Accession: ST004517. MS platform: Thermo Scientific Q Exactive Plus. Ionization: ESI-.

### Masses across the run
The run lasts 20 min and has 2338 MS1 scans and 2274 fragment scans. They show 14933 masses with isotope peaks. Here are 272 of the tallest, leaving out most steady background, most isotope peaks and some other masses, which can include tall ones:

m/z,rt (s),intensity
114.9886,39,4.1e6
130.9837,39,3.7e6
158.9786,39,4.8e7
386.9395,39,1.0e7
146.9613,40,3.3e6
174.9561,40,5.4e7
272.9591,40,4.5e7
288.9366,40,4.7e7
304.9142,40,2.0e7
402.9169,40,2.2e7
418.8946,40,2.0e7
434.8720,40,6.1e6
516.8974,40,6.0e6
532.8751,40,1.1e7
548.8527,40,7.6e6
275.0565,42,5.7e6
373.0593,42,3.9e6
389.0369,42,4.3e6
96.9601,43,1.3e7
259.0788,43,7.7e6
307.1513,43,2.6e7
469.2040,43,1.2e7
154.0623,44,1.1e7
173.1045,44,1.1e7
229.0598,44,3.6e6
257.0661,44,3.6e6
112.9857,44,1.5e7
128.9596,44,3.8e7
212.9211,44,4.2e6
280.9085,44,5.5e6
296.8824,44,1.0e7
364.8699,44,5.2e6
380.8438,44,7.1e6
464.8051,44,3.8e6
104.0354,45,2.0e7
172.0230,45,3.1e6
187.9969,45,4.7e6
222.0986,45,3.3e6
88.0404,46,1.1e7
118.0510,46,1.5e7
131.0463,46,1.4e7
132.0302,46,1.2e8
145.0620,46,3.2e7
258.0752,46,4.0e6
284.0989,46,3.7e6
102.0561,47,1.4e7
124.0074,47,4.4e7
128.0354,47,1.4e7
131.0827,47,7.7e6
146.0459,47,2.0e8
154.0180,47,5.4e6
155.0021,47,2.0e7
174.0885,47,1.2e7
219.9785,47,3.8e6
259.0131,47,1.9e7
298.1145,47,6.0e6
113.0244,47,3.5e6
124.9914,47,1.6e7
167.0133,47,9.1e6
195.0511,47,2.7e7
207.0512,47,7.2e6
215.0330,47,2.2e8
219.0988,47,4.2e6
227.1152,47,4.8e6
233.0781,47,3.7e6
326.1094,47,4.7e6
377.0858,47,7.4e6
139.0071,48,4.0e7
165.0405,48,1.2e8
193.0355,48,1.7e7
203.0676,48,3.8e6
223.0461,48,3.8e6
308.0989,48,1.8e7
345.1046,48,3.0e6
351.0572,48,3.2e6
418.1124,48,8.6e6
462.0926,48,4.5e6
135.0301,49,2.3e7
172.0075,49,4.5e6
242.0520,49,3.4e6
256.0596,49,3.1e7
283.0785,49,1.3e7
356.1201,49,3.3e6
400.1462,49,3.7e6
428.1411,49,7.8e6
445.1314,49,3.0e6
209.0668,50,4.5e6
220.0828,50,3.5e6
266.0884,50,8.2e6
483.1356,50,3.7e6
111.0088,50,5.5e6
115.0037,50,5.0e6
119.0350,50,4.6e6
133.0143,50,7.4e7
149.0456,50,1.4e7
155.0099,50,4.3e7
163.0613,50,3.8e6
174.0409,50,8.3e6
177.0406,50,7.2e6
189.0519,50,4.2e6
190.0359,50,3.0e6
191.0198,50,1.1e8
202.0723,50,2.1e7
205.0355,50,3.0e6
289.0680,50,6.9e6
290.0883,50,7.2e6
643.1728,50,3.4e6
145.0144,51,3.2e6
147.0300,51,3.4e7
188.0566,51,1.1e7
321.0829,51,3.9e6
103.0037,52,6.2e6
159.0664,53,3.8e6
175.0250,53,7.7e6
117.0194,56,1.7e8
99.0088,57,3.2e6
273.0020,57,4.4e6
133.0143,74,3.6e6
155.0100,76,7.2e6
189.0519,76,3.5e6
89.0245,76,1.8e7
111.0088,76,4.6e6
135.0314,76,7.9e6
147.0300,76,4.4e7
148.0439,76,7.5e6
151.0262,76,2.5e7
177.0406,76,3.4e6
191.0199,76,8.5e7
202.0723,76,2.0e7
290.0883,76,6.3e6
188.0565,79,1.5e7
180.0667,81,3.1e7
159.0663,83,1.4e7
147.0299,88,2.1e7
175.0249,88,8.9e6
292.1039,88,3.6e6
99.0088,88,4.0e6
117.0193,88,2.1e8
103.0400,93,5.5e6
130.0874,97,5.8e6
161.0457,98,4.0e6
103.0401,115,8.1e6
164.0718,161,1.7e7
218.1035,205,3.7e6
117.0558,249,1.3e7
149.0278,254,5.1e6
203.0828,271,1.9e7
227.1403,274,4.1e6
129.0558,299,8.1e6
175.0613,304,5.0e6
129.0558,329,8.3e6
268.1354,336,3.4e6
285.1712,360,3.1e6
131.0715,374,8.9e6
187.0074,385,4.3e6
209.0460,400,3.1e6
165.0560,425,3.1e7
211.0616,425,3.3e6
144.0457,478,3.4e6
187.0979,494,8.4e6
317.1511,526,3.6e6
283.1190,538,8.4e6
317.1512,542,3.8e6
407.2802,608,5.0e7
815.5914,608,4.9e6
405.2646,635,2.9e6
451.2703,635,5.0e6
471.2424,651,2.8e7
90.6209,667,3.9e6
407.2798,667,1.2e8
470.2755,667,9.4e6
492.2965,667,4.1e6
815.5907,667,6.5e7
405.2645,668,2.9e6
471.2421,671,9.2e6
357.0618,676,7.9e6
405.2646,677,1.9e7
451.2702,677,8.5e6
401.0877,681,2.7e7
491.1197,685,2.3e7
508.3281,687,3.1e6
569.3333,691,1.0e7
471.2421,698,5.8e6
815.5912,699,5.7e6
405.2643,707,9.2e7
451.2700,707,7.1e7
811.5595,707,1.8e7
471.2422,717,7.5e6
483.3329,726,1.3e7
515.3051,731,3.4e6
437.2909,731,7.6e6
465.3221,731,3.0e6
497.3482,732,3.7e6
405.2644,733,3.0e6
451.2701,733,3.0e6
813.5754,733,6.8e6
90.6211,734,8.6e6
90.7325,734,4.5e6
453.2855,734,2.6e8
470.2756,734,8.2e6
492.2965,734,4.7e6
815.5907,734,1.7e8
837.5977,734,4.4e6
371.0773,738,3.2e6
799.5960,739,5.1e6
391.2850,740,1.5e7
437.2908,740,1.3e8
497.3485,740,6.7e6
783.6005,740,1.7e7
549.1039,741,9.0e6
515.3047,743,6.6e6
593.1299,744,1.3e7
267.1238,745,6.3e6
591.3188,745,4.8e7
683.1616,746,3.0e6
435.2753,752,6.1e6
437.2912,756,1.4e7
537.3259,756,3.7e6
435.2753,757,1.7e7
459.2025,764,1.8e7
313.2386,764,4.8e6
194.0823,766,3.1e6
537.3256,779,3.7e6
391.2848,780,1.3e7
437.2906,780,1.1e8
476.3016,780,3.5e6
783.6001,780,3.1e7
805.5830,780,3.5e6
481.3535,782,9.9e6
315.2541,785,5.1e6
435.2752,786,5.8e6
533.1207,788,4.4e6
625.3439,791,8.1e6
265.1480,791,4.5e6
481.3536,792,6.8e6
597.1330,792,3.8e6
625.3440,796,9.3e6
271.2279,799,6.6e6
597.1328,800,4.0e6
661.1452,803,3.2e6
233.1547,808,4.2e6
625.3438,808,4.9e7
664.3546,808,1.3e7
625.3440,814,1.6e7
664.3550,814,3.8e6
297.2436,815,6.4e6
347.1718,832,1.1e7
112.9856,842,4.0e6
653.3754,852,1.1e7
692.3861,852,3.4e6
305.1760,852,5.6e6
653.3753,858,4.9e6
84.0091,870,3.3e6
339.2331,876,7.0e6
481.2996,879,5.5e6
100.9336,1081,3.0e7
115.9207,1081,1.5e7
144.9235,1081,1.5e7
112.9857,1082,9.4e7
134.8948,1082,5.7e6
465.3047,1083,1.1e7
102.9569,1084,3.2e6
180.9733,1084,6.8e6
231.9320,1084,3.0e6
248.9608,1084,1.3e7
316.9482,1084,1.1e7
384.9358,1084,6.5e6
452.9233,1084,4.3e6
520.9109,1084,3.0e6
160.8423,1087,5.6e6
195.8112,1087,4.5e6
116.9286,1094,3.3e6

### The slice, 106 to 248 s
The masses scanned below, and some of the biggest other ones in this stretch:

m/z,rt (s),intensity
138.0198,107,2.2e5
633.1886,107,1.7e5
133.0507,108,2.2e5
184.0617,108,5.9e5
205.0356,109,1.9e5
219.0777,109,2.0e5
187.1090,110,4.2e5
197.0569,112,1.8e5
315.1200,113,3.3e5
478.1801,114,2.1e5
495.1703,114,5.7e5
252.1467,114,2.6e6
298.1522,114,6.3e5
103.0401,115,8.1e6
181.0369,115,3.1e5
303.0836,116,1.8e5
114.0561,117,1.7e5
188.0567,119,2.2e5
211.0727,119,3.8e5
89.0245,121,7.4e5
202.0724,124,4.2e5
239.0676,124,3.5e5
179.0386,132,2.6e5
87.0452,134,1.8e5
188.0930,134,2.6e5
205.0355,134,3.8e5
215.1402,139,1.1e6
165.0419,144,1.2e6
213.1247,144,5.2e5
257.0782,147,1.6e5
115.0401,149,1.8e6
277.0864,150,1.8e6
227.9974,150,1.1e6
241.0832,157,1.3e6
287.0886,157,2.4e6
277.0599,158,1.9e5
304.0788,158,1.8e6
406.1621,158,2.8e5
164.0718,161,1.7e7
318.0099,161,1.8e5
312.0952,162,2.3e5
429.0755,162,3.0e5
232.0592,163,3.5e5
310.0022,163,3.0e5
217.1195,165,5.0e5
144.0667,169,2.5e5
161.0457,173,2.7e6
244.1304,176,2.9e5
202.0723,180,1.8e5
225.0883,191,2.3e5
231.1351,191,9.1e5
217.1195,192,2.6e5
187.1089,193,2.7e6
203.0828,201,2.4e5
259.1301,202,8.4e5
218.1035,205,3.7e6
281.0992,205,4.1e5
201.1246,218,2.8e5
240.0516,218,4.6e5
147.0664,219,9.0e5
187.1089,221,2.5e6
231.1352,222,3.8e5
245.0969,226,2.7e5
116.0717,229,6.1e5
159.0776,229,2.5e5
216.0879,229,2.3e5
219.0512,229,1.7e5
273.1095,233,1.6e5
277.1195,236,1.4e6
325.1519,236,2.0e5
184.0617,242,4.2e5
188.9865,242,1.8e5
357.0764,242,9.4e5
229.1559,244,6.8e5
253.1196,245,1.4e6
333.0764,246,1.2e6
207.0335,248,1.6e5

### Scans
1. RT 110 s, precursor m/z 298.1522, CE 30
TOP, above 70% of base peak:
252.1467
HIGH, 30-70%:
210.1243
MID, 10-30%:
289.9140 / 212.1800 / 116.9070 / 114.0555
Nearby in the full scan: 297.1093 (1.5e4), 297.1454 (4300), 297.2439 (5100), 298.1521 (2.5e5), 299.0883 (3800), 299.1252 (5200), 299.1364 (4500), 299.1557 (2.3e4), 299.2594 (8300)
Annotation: Tentative composition C12H20N5O4-. Confidence 0.51.
Fragment ions:
- m/z 114.0555 C5H8NO2-
- m/z 210.1243 C10H16N3O2- loss of C2H4N2O2
- m/z 252.1467 C11H18N5O2- loss of CH2O2

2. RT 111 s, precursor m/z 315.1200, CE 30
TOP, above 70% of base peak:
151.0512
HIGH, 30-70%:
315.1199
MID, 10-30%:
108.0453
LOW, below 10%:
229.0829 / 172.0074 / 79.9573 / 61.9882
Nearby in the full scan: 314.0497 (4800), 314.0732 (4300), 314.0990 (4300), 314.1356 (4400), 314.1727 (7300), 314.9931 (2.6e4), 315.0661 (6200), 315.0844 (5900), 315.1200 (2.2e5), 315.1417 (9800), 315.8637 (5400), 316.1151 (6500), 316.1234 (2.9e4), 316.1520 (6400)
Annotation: Composition C13H19N2O7-; not identified further. Confidence 0.98.
Fragment ions:
- m/z 108.0453 C6H6NO-
- m/z 151.0512 C7H7N2O2-
- m/z 229.0829 C9H13N2O5- loss of C4H6O2
- m/z 315.1199 C13H19N2O7- precursor

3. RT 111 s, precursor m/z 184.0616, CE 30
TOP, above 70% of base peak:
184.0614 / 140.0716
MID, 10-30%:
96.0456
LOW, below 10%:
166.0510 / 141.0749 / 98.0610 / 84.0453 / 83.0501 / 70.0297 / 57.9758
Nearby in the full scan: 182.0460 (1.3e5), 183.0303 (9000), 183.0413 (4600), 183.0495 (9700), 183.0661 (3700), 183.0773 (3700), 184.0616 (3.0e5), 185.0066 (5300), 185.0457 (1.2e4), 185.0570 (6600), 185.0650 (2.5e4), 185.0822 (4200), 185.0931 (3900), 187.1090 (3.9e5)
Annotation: Likely formula C8H11NO4 ([M-H]-, ion C8H10NO4-). Confidence 0.98.
Fragment ions:
- m/z 70.0297 C3H4NO-
- m/z 83.0501 C5H7O-
- m/z 84.0453 C4H6NO-
- m/z 96.0456 C5H6NO- loss of C3H4O3
- m/z 98.0610 C5H8NO- loss of C3H2O3
- m/z 140.0716 C7H10NO2- loss of CO2
- m/z 166.0510 C8H8NO3- loss of H2O
- m/z 184.0614 C8H10NO4- precursor

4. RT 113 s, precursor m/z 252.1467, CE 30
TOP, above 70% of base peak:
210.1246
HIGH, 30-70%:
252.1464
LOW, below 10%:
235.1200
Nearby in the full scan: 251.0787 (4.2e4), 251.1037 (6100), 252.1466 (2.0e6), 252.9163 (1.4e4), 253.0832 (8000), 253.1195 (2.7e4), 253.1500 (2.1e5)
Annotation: Composition C11H18N5O2-; not identified further. Confidence 1.00. Class: Carboxylic acids and derivatives.
Fragment ions:
- m/z 210.1246 C10H16N3O2- loss of CH2N2
- m/z 235.1200 C11H15N4O2- loss of NH3
- m/z 252.1464 C11H18N5O2- precursor

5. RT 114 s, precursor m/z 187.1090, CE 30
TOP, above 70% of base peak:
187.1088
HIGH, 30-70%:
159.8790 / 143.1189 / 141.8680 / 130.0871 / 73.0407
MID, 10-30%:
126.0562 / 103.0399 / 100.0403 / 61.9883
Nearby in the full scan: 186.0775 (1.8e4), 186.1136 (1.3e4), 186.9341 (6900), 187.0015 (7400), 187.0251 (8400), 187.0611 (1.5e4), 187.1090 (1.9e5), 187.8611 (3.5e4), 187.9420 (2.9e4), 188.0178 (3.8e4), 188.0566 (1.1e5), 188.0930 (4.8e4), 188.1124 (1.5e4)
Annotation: Composition C8H15N2O3-; not identified further. Confidence 1.00. Class: Carboxylic acids and derivatives.
Fragment ions:
- m/z 73.0407 C2H5N2O-
- m/z 100.0403 C4H6NO2- loss of C4H9NO
- m/z 103.0399 C4H7O3- loss of C4H8N2
- m/z 126.0562 C6H8NO2- loss of C2H7NO
- m/z 130.0871 C6H12NO2- loss of C2H3NO
- m/z 143.1189 C7H15N2O- loss of CO2
- m/z 187.1088 C8H15N2O3- precursor

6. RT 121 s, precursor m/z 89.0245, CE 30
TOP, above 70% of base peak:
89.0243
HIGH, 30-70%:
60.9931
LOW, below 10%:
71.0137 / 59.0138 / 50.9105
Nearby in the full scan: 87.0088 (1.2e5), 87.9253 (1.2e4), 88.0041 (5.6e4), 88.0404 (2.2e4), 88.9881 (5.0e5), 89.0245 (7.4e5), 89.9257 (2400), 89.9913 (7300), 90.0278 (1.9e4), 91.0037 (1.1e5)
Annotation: Likely formula C3H6O3 ([M-H]-, ion C3H5O3-). Confidence 0.97.
Fragment ions:
- m/z 59.0138 C2H3O2- loss of CH2O
- m/z 60.9931 CHO3- loss of C2H4
- m/z 71.0137 C3H3O2- loss of H2O
- m/z 89.0243 C3H5O3- precursor
Chance of each structure for C3H6O3 [M-H]-:
- Lactic acid, CC(O)C(=O)O 0.09
- Dihydroxyacetone, O=C(CO)CO 0.09
- oxetane-2,2-diol, OC1(O)CCO1 0.09
- 3-hydroxypropionic acid, O=C(O)CCO 0.07
- prop-2-ene-1,1,1-triol, C=CC(O)(O)O 0.06
- other 0.60

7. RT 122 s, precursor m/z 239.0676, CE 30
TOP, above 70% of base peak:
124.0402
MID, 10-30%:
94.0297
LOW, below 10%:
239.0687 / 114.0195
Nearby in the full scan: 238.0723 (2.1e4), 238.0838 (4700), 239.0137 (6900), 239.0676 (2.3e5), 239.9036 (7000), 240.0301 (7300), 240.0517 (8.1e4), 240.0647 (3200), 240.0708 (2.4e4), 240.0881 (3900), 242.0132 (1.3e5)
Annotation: Likely formula C10H12N2O5 ([M-H]-, ion C10H11N2O5-). Confidence 0.99. Class: Carboxylic acids and derivatives.
Fragment ions:
- m/z 94.0297 C5H4NO-
- m/z 114.0195 C4H4NO3-
- m/z 124.0402 C6H6NO2-
- m/z 239.0687 C10H11N2O5- precursor

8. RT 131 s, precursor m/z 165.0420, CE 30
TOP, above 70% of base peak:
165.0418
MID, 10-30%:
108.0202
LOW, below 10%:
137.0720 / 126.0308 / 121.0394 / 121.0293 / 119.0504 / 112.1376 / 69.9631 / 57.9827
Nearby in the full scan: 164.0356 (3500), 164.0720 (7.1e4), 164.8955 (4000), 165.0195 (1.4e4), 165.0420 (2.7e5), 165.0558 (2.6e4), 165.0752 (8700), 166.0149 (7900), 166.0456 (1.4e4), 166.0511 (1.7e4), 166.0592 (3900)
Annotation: [M-H]- of C6H6N4O2, probably 1-Methylxanthine, Cn1c(=O)[nH]c2nc[nH]c2c1=O. Confidence 0.81. Class: Imidazopyrimidines. A better scan would help confirm this.
Fragment ions:
- m/z 108.0202 C4H2N3O- loss of C2H3NO
- m/z 126.0308 C4H4N3O2- loss of C2HN
- m/z 165.0418 C6H5N4O2- precursor
Chance of each structure for C6H6N4O2 [M-H]-:
- 1-Methylxanthine, Cn1c(=O)[nH]c2nc[nH]c2c1=O 0.81
- other 0.19

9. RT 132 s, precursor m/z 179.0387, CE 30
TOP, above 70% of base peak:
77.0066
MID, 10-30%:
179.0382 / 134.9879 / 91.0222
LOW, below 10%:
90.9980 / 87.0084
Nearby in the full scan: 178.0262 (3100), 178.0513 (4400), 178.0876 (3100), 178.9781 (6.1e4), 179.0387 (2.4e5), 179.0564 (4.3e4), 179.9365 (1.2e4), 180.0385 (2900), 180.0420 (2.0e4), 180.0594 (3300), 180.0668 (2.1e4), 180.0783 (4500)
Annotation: Likely formula C6H12O4S ([M-H]-, ion C6H11O4S-). Confidence 0.98.
Fragment ions:
- m/z 77.0066 C2H5OS-
- m/z 87.0084 C3H3O3- loss of C3H8OS
- m/z 91.0222 C3H7OS- loss of C3H4O3
- m/z 179.0382 C6H11O4S- precursor
Chance of each structure for C6H12O4S [M-H]-:
- 2-hydroxy-3-(2-hydroxyethylsulfanyl)-2-methylpropanoic acid, CC(O)(CSCCO)C(=O)O 0.14
- 2-hydroxy-4-(2-hydroxyethylsulfanyl)butanoic acid, O=C(O)C(O)CCSCCO 0.12
- O=C(O)C(O)CSCCCO (in silico) 0.05
- other 0.69

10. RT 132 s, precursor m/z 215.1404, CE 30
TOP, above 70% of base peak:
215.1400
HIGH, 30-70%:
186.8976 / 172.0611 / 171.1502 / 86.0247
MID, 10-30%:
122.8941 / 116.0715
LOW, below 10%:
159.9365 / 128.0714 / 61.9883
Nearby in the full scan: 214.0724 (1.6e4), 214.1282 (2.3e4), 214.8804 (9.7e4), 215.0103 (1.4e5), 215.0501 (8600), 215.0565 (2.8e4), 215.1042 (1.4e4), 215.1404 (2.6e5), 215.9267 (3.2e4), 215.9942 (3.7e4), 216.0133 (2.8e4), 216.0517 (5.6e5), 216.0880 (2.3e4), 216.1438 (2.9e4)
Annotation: Composition C10H19N2O3-; not identified further. Confidence 0.96.
Fragment ions:
- m/z 86.0247 C3H4NO2-
- m/z 116.0715 C5H10NO2- loss of C5H9NO
- m/z 128.0714 C6H10NO2- loss of C4H9NO
- m/z 171.1502 C9H19N2O- loss of CO2
- m/z 215.1400 C10H19N2O3- precursor

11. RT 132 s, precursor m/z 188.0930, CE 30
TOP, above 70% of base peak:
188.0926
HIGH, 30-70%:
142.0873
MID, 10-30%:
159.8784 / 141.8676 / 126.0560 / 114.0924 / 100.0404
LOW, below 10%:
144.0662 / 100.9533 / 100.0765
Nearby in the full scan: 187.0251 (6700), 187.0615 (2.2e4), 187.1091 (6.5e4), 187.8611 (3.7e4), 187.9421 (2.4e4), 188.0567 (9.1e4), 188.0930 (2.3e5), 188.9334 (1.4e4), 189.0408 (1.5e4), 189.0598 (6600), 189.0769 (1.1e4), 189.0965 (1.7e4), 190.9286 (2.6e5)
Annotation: Composition C8H14NO4-; not identified further. Confidence 0.99.
Fragment ions:
- m/z 100.0404 C4H6NO2- loss of C4H8O2
- m/z 100.0765 C5H10NO- loss of C3H4O3
- m/z 114.0924 C6H12NO- loss of C2H2O3
- m/z 126.0560 C6H8NO2- loss of C2H6O2
- m/z 142.0873 C7H12NO2- loss of CH2O2
- m/z 144.0662 C6H10NO3- loss of C2H4O
- m/z 188.0926 C8H14NO4- precursor

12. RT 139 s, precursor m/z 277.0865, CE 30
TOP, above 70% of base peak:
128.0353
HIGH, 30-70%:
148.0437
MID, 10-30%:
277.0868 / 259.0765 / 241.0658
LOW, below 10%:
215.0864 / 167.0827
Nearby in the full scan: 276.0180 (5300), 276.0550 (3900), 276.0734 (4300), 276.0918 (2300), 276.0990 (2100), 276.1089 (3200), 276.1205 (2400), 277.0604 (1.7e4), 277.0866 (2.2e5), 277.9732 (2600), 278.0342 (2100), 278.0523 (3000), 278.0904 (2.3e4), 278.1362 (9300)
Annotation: gamma-Glutamylmethionine, C10H18N2O5S, [M-H]-, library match (level 2). SMILES CSCCC(N=C(O)CCC(N)C(=O)O)C(=O)O.
Fragment ions:
- m/z 128.0353 C5H6NO3-
- m/z 148.0437 C5H10NO2S-
- m/z 167.0827 C8H11N2O2-
- m/z 215.0864 C9H15N2O2S- loss of CH2O3
- m/z 241.0658 C10H13N2O3S- loss of 2 H2O
- m/z 259.0765 C10H15N2O4S- loss of H2O
- m/z 277.0868 C10H17N2O5S- precursor

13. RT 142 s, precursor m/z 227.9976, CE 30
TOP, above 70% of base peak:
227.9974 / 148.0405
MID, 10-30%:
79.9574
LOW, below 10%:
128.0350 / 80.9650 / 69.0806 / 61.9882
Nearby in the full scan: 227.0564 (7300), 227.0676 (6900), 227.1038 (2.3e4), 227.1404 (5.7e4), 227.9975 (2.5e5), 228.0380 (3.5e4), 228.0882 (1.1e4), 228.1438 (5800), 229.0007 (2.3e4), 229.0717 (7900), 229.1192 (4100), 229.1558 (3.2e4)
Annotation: Likely formula C8H7NO5S ([M-H]-, ion C8H6NO5S-). Confidence 0.99.
Fragment ions:
- m/z 80.9650 HO3S-
- m/z 128.0350 C5H6NO3- loss of C3O2S
- m/z 148.0405 C8H6NO2- loss of SO3
- m/z 227.9974 C8H6NO5S- precursor
Chance of each structure for C8H7NO5S [M-H]-:
- (2-oxo-1,3-dihydroindol-5-yl) hydrogen sulfate, O=C1Cc2cc(OS(=O)(=O)O)ccc2N1 0.24
- (5-hydroxy-1H-indol-6-yl) hydrogen sulfate, O=S(=O)(O)Oc1cc2[nH]ccc2cc1O 0.06
- 5,6-dihydroxyindole-1-sulfonic acid, O=S(=O)(O)n1ccc2cc(O)c(O)cc21 0.05
- other 0.65

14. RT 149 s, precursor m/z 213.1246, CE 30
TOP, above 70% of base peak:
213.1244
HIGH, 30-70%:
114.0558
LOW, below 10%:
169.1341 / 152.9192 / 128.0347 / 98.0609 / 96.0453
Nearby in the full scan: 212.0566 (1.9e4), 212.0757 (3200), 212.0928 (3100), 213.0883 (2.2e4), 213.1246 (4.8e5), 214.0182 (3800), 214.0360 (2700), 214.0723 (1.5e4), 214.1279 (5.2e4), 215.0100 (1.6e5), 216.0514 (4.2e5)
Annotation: Likely formula C10H18N2O3 ([M-H]-, ion C10H17N2O3-). Confidence 1.00. Class: Carboxylic acids and derivatives.
Fragment ions:
- m/z 96.0453 C5H6NO-
- m/z 98.0609 C5H8NO-
- m/z 114.0558 C5H8NO2- loss of C5H9NO
- m/z 128.0347 C5H6NO3- loss of C5H11N
- m/z 169.1341 C9H17N2O- loss of CO2
- m/z 213.1244 C10H17N2O3- precursor
Chance of each structure for C10H18N2O3 [M-H]-:
- Valylproline, CC(C)C(N)C(=O)N1CCCC1C(=O)O 0.26
- other 0.74

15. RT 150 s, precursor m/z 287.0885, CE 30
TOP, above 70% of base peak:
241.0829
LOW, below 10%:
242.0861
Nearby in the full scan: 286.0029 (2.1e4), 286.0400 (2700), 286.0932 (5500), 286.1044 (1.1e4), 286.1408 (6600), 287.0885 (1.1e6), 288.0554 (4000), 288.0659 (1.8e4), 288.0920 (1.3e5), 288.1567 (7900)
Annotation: Composition C11H15N2O7-; not identified further. Confidence 1.00. Class: Pyrimidine nucleosides.
Fragment ions:
- m/z 241.0829 C10H13N2O5- loss of CH2O2

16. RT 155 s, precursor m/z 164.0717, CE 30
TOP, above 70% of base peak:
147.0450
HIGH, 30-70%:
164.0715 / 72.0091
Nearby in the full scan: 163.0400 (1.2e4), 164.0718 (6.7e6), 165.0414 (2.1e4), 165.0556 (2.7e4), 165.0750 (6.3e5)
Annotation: [M-H]- of C9H11NO2: Phenylalanine, NC(Cc1ccccc1)C(=O)O, or an isomer much like it. Confidence 0.96. Class: Carboxylic acids and derivatives.
Fragment ions:
- m/z 72.0091 C2H2NO2- loss of C7H8
- m/z 147.0450 C9H7O2- loss of NH3
- m/z 164.0715 C9H10NO2- precursor
Chance of each structure for C9H11NO2 [M-H]-:
- Phenylalanine, NC(Cc1ccccc1)C(=O)O 0.48
- other 0.52

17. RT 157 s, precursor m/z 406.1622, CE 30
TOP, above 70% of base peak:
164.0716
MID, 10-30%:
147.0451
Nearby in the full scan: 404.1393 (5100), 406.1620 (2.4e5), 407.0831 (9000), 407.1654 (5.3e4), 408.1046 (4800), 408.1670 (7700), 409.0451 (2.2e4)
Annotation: Formula only (level 4): C19H25N3O7, [M-H]-.
Fragment ions:
- m/z 147.0451 C9H7O2-
- m/z 164.0716 C9H10NO2-

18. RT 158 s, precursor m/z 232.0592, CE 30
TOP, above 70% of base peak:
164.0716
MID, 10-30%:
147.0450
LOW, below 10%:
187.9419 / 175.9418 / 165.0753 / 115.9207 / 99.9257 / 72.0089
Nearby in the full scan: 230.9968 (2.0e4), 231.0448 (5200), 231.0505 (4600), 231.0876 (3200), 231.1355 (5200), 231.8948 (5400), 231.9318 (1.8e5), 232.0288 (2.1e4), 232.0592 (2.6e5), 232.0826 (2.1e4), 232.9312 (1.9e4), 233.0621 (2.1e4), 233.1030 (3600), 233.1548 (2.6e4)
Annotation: Comes out with scan 16, and together they fit one molecule, C9H11NO2, as [M-H]- there and [M-H+HCOONa]- here. Phenylalanine, NC(Cc1ccccc1)C(=O)O; C9H11NO2, [M-H+HCOONa]-. No standard was run. Confidence 0.90. Class: Carboxylic acids and derivatives. This ion alone may not settle the call.
Fragment ions:
- m/z 72.0089 C2H2NO2-
- m/z 147.0450 C9H7O2- (piece *C(Cc1ccccc1)C(=O)O)
- m/z 164.0716 C9H10NO2- loss of CHNaO2

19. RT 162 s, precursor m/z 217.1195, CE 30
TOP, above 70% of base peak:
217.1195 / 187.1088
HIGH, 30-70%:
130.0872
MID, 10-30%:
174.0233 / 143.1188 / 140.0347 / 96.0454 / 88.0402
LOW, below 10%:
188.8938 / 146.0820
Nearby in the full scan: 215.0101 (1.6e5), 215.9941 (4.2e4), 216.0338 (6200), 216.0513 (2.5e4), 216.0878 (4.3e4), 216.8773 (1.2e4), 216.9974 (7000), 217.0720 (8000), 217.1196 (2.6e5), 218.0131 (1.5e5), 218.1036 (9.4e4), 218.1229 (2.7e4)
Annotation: Likely formula C9H18N2O4 ([M-H]-, ion C9H17N2O4-). Confidence 0.96. Class: Carboxylic acids and derivatives.
Fragment ions:
- m/z 88.0402 C3H6NO2-
- m/z 96.0454 C5H6NO-
- m/z 130.0872 C6H12NO2- loss of C3H5NO2
- m/z 140.0347 C6H6NO3-
- m/z 143.1188 C7H15N2O- loss of C2H2O3
- m/z 146.0820 C6H12NO3- loss of C3H5NO
- m/z 187.1088 C8H15N2O3- loss of CH2O
- m/z 217.1195 C9H17N2O4- precursor
Chance of each structure for C9H18N2O4 [M-H]-:
- Serylleucine, CC(C)CC(NC(=O)C(N)CO)C(=O)O 0.18
- Ser-Ile, CCC(C)C(NC(=O)C(N)CO)C(=O)O 0.11
- CCC(C)C(N)C(=O)OC(=O)C(N)CO 0.04
- other 0.67

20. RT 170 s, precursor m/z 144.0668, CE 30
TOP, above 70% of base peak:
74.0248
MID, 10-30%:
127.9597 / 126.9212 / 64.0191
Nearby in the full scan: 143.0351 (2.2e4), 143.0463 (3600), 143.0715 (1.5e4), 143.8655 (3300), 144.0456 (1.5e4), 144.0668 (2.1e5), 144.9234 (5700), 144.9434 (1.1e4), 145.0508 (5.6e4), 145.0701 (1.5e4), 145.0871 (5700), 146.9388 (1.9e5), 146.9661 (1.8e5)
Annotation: Likely formula C6H11NO3 ([M-H]-, ion C6H10NO3-). Confidence 0.90.
Fragment ions:
- m/z 64.0191 C4H2N-
- m/z 74.0248 C2H4NO2- loss of C4H6O
Chance of each structure for C6H11NO3 [M-H]-:
- N-butyrylglycine, CCCC(=O)NCC(=O)O 0.14
- N-Isobutyrylglycine, CC(C)C(=O)NCC(=O)O 0.09
- other 0.77

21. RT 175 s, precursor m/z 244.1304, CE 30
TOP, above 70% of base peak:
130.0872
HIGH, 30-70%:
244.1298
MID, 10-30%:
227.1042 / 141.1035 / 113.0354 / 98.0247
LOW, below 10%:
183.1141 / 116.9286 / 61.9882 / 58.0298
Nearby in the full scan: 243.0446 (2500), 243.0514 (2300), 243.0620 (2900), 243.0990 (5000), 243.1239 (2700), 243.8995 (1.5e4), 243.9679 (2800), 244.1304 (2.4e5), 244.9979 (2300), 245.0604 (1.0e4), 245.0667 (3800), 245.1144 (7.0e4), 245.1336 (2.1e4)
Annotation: Composition C10H18N3O4-; not identified further. Confidence 1.00. Class: Carboxylic acids and derivatives.
Fragment ions:
- m/z 58.0298 C2H4NO-
- m/z 98.0247 C4H4NO2-
- m/z 113.0354 C4H5N2O2-
- m/z 130.0872 C6H12NO2-
- m/z 141.1035 C7H13N2O-
- m/z 183.1141 C9H15N2O2- loss of CH3NO2
- m/z 227.1042 C10H15N2O4- loss of NH3
- m/z 244.1298 C10H18N3O4- precursor

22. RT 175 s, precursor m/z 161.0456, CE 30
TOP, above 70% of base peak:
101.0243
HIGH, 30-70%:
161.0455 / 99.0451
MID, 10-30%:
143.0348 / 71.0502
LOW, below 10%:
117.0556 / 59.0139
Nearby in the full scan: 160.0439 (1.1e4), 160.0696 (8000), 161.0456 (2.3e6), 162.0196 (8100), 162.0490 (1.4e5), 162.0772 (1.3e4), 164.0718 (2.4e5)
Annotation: Composition C6H9O5-; not identified further. Confidence 1.00.
Fragment ions:
- m/z 59.0139 C2H3O2-
- m/z 71.0502 C4H7O- loss of C2H2O4
- m/z 99.0451 C5H7O2- loss of CH2O3
- m/z 101.0243 C4H5O3- loss of C2H4O2
- m/z 117.0556 C5H9O3- loss of CO2
- m/z 143.0348 C6H7O4- loss of H2O
- m/z 161.0455 C6H9O5- precursor

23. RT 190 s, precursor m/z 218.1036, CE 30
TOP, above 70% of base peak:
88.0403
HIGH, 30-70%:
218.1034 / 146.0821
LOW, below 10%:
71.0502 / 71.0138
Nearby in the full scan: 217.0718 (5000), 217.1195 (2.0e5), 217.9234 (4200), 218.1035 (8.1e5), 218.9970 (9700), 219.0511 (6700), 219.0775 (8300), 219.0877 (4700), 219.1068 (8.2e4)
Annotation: [M-H]- of pantothenic acid (C9H17NO5); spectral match. CC(C)(CO)C(O)C(=O)NCCC(=O)O Isomers are not excluded. Belongs to Organic oxygen compounds / Organooxygen compounds.
Fragment ions:
- m/z 71.0138 C3H3O2-
- m/z 71.0502 C4H7O- (piece *C(C)(C)CO)
- m/z 88.0403 C3H6NO2-
- m/z 146.0821 C6H12NO3- (piece *NC(=O)C(O)C(C)(C)CO)
- m/z 218.1034 C9H16NO5- precursor

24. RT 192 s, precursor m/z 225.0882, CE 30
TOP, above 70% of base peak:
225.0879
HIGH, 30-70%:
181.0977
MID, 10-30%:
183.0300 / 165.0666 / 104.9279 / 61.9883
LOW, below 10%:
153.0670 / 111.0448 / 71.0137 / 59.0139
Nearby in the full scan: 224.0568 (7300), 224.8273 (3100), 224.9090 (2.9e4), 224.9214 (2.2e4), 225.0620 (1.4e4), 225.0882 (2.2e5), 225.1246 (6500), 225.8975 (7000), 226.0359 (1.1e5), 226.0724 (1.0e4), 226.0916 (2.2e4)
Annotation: Composition C10H13N2O4-; not identified further. Confidence 1.00. Class: Carboxylic acids and derivatives.
Fragment ions:
- m/z 59.0139 C2H3O2-
- m/z 71.0137 C3H3O2-
- m/z 111.0448 C6H7O2-
- m/z 153.0670 C7H9N2O2- loss of C3H4O2
- m/z 165.0666 C8H9N2O2- loss of C2H4O2
- m/z 181.0977 C9H13N2O2- loss of CO2
- m/z 225.0879 C10H13N2O4- precursor

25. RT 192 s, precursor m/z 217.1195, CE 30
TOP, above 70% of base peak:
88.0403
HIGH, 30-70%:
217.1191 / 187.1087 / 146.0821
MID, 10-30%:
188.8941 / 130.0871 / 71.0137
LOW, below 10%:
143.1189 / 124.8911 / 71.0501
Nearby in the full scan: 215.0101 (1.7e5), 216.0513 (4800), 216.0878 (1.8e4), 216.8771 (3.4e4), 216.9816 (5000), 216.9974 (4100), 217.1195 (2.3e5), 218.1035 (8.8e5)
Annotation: Likely formula C9H18N2O4 ([M-H]-, ion C9H17N2O4-). Confidence 0.99.
Fragment ions:
- m/z 71.0137 C3H3O2-
- m/z 71.0501 C4H7O-
- m/z 88.0403 C3H6NO2-
- m/z 130.0871 C6H12NO2- loss of C3H5NO2
- m/z 143.1189 C7H15N2O- loss of C2H2O3
- m/z 146.0821 C6H12NO3- loss of C3H5NO
- m/z 187.1087 C8H15N2O3- loss of CH2O
- m/z 217.1191 C9H17N2O4- precursor
Chance of each structure for C9H18N2O4 [M-H]-:
- Serylleucine, CC(C)CC(NC(=O)C(N)CO)C(=O)O 0.19
- Ser-Ile, CCC(C)C(NC(=O)C(N)CO)C(=O)O 0.11
- CCC(C)C(N)C(=O)OC(=O)C(N)CO 0.04
- other 0.66

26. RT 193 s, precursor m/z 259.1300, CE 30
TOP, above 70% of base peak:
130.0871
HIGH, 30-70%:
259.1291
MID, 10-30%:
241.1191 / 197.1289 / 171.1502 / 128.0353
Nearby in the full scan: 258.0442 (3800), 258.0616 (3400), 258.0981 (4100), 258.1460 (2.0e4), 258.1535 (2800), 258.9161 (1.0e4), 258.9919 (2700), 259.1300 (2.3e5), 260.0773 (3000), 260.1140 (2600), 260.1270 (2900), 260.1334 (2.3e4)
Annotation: Likely formula C11H20N2O5 ([M-H]-, ion C11H19N2O5-). Confidence 1.00. Class: Carboxylic acids and derivatives.
Fragment ions:
- m/z 128.0353 C5H6NO3-
- m/z 130.0871 C6H12NO2-
- m/z 171.1502 C9H19N2O- loss of C2O4
- m/z 197.1289 C10H17N2O2- loss of CH2O3
- m/z 241.1191 C11H17N2O4- loss of H2O
- m/z 259.1291 C11H19N2O5- precursor
Chance of each structure for C11H20N2O5 [M-H]-:
- Glu-Leu, CC(C)CC(NC(=O)C(N)CCC(=O)O)C(=O)O 0.18
- glutamylisoleucine, CCC(C)C(NC(=O)C(N)CCC(=O)O)C(=O)O 0.11
- other 0.71

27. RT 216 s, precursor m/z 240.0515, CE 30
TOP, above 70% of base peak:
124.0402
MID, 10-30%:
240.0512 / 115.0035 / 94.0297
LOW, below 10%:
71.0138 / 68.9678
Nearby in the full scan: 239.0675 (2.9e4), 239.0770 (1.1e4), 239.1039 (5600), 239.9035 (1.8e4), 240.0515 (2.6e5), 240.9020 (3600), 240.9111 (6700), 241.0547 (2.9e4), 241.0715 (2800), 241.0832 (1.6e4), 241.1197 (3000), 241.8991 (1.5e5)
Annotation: Composition C10H10NO6-; not identified further. Confidence 1.00. Class: Carboxylic acids and derivatives.
Fragment ions:
- m/z 71.0138 C3H3O2-
- m/z 94.0297 C5H4NO-
- m/z 115.0035 C4H3O4-
- m/z 124.0402 C6H6NO2-
- m/z 240.0512 C10H10NO6- precursor

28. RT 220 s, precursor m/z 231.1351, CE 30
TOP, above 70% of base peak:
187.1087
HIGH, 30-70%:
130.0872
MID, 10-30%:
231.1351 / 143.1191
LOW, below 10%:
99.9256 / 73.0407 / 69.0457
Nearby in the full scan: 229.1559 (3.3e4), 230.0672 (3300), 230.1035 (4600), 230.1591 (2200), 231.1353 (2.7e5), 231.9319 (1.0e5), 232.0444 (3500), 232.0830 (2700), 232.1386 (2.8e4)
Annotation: Likely formula C10H20N2O4 ([M-H]-, ion C10H19N2O4-). Confidence 0.98.
Fragment ions:
- m/z 69.0457 C3H5N2-
- m/z 73.0407 C2H5N2O-
- m/z 130.0872 C6H12NO2-
- m/z 143.1191 C7H15N2O- loss of C3H4O3
- m/z 187.1087 C8H15N2O3- loss of C2H4O
- m/z 231.1351 C10H19N2O4- precursor

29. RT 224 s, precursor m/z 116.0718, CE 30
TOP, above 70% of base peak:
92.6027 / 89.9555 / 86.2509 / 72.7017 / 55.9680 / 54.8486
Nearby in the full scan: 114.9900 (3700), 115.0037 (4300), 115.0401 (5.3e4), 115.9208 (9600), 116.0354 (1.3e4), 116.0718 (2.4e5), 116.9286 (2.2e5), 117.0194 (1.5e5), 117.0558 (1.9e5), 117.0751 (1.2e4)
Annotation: Tentative composition C5H10NO2-. May be an in-source fragment. Some main peaks are unassigned, so the spectrum may be mixed.

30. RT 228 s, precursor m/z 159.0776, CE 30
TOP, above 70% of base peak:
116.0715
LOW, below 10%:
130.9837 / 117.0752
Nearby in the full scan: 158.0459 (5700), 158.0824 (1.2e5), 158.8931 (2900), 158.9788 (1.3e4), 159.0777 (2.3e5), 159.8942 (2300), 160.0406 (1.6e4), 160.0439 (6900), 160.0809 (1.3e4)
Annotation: Precursor loses HNCO to 116.0715. Tentative formulas, best first: C6H11N2O3- 0.63. If right, neutral C6H12N2O3, [M-H]-. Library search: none.

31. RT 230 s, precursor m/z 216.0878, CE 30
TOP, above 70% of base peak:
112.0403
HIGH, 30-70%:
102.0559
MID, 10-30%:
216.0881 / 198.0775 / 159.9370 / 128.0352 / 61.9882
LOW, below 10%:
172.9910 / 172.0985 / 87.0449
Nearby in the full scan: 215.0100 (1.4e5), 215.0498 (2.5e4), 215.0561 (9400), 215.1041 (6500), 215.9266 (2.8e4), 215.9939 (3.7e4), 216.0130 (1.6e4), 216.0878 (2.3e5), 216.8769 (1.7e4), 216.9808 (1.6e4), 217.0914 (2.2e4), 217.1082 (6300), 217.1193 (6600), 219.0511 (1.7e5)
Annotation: Composition C9H14NO5-; not identified further. Confidence 1.00. Class: Carboxylic acids and derivatives.
Fragment ions:
- m/z 87.0449 C4H7O2-
- m/z 102.0559 C4H8NO2-
- m/z 112.0403 C5H6NO2-
- m/z 128.0352 C5H6NO3- loss of C4H8O2
- m/z 172.0985 C8H14NO3- loss of CO2
- m/z 198.0775 C9H12NO4- loss of H2O
- m/z 216.0881 C9H14NO5- precursor

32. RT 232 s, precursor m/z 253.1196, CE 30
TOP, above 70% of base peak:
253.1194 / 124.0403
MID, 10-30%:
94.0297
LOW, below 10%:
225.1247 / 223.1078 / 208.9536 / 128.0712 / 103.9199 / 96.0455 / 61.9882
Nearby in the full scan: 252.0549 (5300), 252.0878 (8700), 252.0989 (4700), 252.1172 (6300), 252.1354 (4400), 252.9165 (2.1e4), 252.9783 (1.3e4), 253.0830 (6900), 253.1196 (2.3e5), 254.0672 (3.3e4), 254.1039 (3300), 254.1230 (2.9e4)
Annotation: Likely formula C12H18N2O4 ([M-H]-, ion C12H17N2O4-). Confidence 0.96.
Fragment ions:
- m/z 94.0297 C5H4NO-
- m/z 96.0455 C5H6NO-
- m/z 124.0403 C6H6NO2-
- m/z 128.0712 C6H10NO2-
- m/z 223.1078 C11H15N2O3- loss of CH2O
- m/z 225.1247 C11H17N2O3- loss of CO
- m/z 253.1194 C12H17N2O4- precursor
Chance of each structure for C12H18N2O4 [M-H]-:
- pyrraline, NC(CCCCn1c(C=O)ccc1CO)C(=O)O 0.23
- Pyridosine, Cc1cc(=O)c(O)cn1CCCCC(N)C(=O)O 0.06
- NC(CCCC[n+]1cc([O-])cc(CO)c1)C(=O)O 0.03
- CCCCC(Nn1c(C=O)ccc1CO)C(=O)O 0.03
- other 0.65

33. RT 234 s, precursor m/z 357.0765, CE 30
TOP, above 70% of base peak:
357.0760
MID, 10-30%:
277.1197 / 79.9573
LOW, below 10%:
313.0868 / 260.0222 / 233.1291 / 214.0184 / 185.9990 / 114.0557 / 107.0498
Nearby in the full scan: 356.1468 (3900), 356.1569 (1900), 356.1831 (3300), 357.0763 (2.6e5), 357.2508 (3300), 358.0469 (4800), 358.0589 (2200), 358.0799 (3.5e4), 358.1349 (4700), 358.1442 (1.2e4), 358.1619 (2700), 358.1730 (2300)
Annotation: Likely formula C14H18N2O7S ([M-H]-, ion C14H17N2O7S-). Confidence 1.00.
Fragment ions:
- m/z 107.0498 C7H7O-
- m/z 114.0557 C5H8NO2-
- m/z 185.9990 C7H6O4S-•
- m/z 214.0184 C8H8NO4S-
- m/z 233.1291 C13H17N2O2-
- m/z 260.0222 C9H10NO6S- loss of C5H7NO
- m/z 277.1197 C14H17N2O4- loss of SO3
- m/z 313.0868 C13H17N2O5S- loss of CO2
- m/z 357.0760 C14H17N2O7S- precursor
Chance of each structure for C14H18N2O7S [M-H]-:
- NC(Cc1ccc(OS(=O)(=O)O)cc1)C(=O)N1CCCC1C(=O)O (in silico) 0.19
- other 0.81

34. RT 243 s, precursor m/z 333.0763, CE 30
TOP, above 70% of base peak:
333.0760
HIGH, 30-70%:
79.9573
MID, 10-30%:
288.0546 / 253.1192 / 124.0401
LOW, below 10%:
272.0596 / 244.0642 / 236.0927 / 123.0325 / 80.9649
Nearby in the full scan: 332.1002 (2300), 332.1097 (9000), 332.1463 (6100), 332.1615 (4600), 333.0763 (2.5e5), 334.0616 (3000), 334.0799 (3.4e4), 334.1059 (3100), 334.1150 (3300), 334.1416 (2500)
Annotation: Likely formula C12H18N2O7S ([M-H]-, ion C12H17N2O7S-). Confidence 0.98.
Fragment ions:
- m/z 80.9649 HO3S-
- m/z 123.0325 C6H5NO2-•
- m/z 124.0401 C6H6NO2-
- m/z 236.0927 C12H14NO4- loss of H3NO3S
- m/z 244.0642 C10H14NO4S- loss of C2H3NO3
- m/z 253.1192 C12H17N2O4- loss of SO3
- m/z 272.0596 C11H14NO5S- loss of CH3NO2
- m/z 288.0546 C11H14NO6S- loss of CH3NO
- m/z 333.0760 C12H17N2O7S- precursor

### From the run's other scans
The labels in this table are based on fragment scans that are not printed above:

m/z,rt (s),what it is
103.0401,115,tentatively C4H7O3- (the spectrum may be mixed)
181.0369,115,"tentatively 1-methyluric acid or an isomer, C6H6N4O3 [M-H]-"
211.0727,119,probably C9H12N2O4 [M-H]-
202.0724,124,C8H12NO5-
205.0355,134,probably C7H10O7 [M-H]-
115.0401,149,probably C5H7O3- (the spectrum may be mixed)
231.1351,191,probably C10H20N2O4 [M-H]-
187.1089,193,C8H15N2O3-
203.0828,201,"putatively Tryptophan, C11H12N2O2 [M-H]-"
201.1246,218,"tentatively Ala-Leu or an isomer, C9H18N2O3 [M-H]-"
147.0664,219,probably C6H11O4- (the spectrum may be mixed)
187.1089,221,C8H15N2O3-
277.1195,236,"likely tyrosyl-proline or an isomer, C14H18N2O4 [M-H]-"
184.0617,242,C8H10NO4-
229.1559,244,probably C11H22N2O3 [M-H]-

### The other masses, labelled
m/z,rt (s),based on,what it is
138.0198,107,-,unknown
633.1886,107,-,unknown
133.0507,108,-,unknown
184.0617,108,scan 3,probably C8H11NO4 [M-H]-
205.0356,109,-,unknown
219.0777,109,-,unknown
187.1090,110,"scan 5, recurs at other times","C8H15N2O3- (perhaps background, or a peak's tail)"
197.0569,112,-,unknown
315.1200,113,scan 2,C13H19N2O7-
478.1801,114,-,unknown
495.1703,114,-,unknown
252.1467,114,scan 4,C11H18N5O2-
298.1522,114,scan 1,tentatively C12H20N5O4-
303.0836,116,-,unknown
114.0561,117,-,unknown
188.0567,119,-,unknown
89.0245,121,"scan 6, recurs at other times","probably C3H6O3 [M-H]- (perhaps background, or a peak's tail)"
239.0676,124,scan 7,probably C10H12N2O5 [M-H]-
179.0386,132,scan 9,probably C6H12O4S [M-H]-
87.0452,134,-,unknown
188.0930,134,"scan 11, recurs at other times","C8H14NO4- (perhaps background, or a peak's tail)"
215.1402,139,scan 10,C10H19N2O3-
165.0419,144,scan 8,"likely 1-Methylxanthine, C6H6N4O2 [M-H]-"
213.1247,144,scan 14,probably C10H18N2O3 [M-H]-
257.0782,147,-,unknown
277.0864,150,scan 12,"putatively gamma-Glutamylmethionine, C10H18N2O5S [M-H]-"
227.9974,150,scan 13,probably C8H7NO5S [M-H]-
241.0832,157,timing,probably [M-H]- of the molecule that gives 287.0886 (C10H14N2O5)
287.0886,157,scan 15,"C11H15N2O7-, which with 241.0832, 277.0599 and 304.0788 fits [M+HCOO]- of C10H14N2O5"
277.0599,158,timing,probably [M+Cl]- of the molecule that gives 287.0886 (C10H14N2O5)
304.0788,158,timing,probably [M+NO3]- of the molecule that gives 287.0886 (C10H14N2O5)
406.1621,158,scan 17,probably C19H25N3O7 [M-H]-
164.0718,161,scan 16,"Phenylalanine or an isomer, C9H11NO2 [M-H]-"
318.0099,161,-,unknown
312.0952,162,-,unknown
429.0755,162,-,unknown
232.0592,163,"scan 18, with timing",probably [M-H+HCOONa]- of the molecule that gives 164.0718 (Phenylalanine or an isomer)
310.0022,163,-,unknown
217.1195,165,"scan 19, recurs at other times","probably C9H18N2O4 [M-H]- (perhaps background, or a peak's tail)"
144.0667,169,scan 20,probably C6H11NO3 [M-H]-
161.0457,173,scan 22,C6H9O5-
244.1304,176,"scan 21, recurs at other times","C10H18N3O4- (perhaps background, or a peak's tail)"
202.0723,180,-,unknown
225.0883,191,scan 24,C10H13N2O4-
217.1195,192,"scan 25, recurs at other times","probably C9H18N2O4 [M-H]- (perhaps background, or a peak's tail)"
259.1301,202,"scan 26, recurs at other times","probably C11H20N2O5 [M-H]- (perhaps background, or a peak's tail)"
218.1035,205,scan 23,"putatively pantothenic acid, C9H17NO5 [M-H]-"
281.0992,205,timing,probably [M+NO3]- of the molecule that gives 218.1035 (putatively pantothenic acid)
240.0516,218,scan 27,C10H10NO6-
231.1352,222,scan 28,probably C10H20N2O4 [M-H]-
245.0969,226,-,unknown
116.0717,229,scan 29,tentatively C5H10NO2- (the spectrum may be mixed)
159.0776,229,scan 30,unknown
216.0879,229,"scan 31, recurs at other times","C9H14NO5- (perhaps background, or a peak's tail)"
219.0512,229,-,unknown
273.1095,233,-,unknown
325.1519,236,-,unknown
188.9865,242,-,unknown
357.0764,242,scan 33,probably C14H18N2O7S [M-H]-
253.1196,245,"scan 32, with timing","C12H17N2O4-, probably an in-source fragment of the molecule that gives 333.0764 (C12H18N2O7S)"
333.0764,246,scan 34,probably C12H18N2O7S [M-H]-
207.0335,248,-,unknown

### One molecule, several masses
- At 157 s, 4 masses probably come from one molecule, C10H14N2O5: 287.0886 [M+HCOO]-, 241.0832 [M-H]-, 277.0599 [M+Cl]- and 304.0788 [M+NO3]-.
- At 161 s, 2 masses probably come from one molecule, Phenylalanine or an isomer (C9H11NO2): 164.0718 [M-H]- and 232.0592 [M-H+HCOONa]-.
- At 205 s, 2 masses probably come from one molecule, putatively pantothenic acid (C9H17NO5): 218.1035 [M-H]- and 281.0992 [M+NO3]-.
- At 246 s, 2 masses probably come from one molecule, C12H18N2O7S: 333.0764 [M-H]- and 253.1196 fragment.